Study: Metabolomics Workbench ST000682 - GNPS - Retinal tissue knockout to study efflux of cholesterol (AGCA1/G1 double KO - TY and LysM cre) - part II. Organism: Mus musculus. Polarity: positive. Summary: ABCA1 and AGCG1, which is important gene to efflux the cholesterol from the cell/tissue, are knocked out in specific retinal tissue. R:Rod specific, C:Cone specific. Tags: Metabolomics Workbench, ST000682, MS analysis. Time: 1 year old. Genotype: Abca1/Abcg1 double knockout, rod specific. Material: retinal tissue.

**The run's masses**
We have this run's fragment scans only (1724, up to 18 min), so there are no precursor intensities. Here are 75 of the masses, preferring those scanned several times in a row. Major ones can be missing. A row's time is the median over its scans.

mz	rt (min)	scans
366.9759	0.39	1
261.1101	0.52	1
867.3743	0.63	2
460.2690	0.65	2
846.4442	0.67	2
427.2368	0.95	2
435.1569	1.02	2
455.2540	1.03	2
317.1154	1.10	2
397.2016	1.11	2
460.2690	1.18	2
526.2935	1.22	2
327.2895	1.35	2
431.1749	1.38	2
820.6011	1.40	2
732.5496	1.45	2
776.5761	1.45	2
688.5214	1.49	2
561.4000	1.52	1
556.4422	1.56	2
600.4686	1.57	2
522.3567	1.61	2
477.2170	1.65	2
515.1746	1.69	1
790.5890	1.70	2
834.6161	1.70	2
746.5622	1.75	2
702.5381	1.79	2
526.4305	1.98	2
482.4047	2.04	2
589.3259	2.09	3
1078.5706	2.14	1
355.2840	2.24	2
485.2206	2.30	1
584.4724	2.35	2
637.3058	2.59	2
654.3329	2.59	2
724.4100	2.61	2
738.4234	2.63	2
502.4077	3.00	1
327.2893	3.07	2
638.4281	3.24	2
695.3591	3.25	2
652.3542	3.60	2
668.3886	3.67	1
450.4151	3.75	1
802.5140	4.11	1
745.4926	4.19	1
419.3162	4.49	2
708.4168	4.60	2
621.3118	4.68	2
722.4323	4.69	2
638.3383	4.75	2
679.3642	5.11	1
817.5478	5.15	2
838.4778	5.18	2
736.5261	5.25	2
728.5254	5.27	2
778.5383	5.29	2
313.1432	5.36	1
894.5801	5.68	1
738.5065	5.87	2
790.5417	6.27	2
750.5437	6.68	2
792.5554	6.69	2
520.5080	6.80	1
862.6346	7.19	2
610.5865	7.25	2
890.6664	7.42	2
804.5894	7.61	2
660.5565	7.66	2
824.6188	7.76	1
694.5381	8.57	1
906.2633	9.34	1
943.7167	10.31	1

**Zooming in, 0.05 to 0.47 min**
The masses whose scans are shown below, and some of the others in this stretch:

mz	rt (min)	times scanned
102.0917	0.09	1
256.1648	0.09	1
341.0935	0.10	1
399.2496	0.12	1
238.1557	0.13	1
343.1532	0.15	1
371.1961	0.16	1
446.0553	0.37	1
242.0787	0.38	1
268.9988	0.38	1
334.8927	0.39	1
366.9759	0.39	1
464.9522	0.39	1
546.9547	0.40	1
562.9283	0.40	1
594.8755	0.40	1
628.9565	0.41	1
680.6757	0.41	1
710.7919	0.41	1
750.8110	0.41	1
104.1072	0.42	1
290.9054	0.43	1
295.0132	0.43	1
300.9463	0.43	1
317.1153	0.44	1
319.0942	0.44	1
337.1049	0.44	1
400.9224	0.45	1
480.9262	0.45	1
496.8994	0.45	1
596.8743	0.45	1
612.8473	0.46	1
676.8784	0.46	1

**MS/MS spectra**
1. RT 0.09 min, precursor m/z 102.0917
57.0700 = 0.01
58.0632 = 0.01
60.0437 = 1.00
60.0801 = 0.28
Ion formula probably C5H12NO+.
Fragment ions:
  60.0801 = C3H10N+
  60.0437 = C2H6NO+

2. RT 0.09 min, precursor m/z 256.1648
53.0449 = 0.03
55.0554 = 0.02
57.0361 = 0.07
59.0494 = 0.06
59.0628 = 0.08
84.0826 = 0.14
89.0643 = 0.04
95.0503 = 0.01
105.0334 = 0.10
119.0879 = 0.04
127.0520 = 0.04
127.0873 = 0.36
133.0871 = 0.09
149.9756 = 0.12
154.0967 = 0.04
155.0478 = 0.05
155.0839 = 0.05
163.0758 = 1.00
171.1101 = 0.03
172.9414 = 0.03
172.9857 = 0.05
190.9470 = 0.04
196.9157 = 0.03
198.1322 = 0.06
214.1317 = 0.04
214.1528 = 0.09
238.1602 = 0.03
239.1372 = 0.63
Mass differences fit NH3 to 239.1372. By mass alone: 127.0873 C6H11N2O+, 59.0494 C3H7O+.

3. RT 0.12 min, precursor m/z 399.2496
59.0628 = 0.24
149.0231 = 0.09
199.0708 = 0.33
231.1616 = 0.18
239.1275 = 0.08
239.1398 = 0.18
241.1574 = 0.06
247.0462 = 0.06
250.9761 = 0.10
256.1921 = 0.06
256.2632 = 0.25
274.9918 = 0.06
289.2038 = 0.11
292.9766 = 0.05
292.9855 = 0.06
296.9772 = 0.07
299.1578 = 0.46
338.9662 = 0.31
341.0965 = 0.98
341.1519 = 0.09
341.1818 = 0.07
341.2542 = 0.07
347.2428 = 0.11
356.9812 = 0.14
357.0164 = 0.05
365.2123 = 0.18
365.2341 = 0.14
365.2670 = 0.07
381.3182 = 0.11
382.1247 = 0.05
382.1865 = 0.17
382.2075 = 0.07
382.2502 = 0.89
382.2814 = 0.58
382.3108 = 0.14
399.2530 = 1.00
Ion formula probably C18H40O7P+. A better scan would help confirm this. Some main peaks are unassigned, so the spectrum may be mixed.

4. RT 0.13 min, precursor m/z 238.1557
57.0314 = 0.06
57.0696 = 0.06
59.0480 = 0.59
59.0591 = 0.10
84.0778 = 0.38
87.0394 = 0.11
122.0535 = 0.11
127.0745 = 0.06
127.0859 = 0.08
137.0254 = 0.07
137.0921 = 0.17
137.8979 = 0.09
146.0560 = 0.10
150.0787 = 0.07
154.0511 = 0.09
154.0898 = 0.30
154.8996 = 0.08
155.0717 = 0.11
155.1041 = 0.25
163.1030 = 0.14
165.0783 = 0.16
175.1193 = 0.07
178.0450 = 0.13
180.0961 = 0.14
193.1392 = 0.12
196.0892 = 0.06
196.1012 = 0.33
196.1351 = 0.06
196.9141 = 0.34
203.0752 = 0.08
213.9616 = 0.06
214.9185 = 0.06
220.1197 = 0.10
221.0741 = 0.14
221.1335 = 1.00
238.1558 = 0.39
Ion formula probably C12H20N3O2+. This spectrum alone may not be enough to confirm it.

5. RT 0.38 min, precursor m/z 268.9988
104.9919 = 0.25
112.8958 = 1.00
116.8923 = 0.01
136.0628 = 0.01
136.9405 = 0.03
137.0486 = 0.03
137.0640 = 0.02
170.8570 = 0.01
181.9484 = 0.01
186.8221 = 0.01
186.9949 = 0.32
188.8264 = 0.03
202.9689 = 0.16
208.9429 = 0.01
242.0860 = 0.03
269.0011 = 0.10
Likely salt cluster ion: C6H9O6Na4+.

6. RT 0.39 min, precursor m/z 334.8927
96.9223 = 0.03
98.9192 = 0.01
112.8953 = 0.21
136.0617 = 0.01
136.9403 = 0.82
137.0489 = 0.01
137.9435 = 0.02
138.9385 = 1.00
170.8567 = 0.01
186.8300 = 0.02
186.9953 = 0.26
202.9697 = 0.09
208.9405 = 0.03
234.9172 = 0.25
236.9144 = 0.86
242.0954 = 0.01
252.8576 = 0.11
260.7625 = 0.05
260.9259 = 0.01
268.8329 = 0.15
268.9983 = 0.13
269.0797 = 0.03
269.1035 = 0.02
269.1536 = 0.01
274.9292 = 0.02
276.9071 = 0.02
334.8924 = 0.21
Reads as inorganic or metal-containing ion.

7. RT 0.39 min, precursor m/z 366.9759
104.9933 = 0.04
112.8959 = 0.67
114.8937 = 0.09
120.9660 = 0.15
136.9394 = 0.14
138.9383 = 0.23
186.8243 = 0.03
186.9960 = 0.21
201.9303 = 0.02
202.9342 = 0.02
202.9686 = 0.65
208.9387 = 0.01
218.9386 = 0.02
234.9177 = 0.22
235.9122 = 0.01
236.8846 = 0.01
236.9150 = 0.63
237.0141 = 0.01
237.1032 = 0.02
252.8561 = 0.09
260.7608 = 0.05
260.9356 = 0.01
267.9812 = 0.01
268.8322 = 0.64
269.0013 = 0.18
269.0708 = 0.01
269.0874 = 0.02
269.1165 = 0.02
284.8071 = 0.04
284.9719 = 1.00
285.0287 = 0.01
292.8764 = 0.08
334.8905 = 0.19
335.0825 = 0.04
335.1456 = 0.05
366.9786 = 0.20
Reads as inorganic or metal-containing ion.

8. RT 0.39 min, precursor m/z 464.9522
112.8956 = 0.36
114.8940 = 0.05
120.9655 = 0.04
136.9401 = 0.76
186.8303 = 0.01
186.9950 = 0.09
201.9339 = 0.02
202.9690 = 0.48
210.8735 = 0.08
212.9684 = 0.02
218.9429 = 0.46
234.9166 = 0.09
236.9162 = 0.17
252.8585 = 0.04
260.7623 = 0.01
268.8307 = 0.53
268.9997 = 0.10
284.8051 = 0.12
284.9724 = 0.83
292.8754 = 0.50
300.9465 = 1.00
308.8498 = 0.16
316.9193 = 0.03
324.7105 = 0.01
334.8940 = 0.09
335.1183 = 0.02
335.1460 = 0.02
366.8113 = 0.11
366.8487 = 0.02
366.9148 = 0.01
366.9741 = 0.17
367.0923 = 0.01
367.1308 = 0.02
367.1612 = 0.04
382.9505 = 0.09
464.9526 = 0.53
Reads as inorganic or metal-containing ion.

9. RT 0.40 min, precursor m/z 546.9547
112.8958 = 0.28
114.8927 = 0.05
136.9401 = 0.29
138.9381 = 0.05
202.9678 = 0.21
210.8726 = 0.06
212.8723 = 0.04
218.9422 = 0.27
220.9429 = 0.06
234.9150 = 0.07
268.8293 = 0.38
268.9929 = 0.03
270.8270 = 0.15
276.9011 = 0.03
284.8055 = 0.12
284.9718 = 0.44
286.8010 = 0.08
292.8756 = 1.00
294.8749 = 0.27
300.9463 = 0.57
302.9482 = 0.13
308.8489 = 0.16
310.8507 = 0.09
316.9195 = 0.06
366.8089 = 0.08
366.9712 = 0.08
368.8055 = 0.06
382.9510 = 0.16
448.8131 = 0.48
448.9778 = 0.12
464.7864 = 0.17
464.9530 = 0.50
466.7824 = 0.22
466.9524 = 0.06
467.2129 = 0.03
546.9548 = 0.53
Reads as inorganic or metal-containing ion.

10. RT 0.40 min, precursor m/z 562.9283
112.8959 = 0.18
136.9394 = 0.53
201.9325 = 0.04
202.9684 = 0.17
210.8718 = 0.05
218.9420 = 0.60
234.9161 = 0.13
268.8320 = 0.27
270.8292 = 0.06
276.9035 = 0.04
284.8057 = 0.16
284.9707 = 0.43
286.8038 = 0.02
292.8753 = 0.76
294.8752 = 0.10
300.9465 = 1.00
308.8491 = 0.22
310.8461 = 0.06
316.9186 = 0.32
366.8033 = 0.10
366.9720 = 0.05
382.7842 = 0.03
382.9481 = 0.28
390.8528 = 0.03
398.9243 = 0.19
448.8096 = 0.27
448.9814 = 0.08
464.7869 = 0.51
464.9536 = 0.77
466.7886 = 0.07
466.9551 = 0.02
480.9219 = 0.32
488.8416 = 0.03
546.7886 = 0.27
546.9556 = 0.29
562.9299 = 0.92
Reads as inorganic or metal-containing ion.

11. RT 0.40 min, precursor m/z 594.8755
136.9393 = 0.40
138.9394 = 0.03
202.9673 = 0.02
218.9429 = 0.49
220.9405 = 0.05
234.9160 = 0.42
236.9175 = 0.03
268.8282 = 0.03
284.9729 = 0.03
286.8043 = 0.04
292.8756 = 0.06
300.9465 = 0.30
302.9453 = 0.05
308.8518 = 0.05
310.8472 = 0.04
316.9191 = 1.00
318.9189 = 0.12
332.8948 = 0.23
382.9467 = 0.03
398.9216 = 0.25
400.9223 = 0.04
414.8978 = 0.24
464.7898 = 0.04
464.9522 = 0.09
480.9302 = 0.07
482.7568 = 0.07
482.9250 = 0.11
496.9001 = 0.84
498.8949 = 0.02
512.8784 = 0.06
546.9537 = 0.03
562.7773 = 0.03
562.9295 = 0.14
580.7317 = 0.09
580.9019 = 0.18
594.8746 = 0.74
Reads as inorganic or metal-containing ion.

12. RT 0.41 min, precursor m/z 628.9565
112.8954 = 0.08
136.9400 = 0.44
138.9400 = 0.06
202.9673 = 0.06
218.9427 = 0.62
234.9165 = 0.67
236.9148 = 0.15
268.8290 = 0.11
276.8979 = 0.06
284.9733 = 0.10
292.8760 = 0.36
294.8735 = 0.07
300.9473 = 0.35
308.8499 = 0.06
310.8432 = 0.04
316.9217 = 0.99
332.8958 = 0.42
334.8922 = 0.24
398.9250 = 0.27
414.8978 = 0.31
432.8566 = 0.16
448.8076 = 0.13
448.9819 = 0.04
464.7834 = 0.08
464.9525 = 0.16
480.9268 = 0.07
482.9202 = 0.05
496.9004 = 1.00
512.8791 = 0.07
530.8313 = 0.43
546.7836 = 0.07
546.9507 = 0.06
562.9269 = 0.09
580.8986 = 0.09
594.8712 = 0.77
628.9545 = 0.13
Reads as inorganic or metal-containing ion.

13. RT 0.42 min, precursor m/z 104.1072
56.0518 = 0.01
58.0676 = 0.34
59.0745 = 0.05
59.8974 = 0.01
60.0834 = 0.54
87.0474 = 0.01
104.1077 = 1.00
Ion formula probably C5H14NO+. This spectrum alone may not be enough to confirm it.

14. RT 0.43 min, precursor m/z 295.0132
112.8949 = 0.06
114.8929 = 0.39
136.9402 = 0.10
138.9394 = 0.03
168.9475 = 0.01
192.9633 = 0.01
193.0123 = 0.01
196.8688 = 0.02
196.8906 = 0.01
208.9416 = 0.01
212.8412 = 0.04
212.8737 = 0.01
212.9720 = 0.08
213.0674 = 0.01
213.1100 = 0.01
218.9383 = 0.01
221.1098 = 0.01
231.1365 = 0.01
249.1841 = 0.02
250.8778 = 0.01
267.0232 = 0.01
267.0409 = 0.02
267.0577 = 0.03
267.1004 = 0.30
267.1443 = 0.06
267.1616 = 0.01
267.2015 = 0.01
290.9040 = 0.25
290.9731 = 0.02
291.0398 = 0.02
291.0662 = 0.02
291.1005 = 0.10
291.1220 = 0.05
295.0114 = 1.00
Reads as inorganic or metal-containing ion. A better scan would help confirm this.

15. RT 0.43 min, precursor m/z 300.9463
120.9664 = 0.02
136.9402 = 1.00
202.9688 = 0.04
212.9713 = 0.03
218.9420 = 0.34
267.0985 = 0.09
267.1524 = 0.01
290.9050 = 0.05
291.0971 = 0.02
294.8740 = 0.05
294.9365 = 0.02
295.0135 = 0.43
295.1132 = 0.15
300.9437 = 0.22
Reads as inorganic or metal-containing ion.

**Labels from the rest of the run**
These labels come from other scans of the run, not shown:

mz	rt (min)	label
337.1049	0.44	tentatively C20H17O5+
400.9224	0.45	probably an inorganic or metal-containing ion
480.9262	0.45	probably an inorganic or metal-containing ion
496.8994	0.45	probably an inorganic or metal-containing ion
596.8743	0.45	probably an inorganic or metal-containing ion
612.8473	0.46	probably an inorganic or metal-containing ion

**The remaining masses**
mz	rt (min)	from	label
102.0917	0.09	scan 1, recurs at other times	tentatively C5H12NO+ (perhaps background, or a peak's tail)
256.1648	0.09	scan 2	no label
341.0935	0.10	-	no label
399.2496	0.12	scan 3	tentatively C18H40O7P+ (the spectrum may be mixed)
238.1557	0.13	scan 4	tentatively C12H20N3O2+
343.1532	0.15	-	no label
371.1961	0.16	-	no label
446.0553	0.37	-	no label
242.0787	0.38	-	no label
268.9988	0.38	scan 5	probably a salt cluster ion
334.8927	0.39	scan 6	probably an inorganic or metal-containing ion
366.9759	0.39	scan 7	probably an inorganic or metal-containing ion
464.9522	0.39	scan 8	probably an inorganic or metal-containing ion
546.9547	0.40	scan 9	probably an inorganic or metal-containing ion
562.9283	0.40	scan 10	probably an inorganic or metal-containing ion
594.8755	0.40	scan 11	probably an inorganic or metal-containing ion
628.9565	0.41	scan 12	probably an inorganic or metal-containing ion
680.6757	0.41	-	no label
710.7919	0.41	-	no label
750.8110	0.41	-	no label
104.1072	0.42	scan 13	tentatively C5H14NO+
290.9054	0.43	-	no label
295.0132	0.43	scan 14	probably an inorganic or metal-containing ion
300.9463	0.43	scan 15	probably an inorganic or metal-containing ion
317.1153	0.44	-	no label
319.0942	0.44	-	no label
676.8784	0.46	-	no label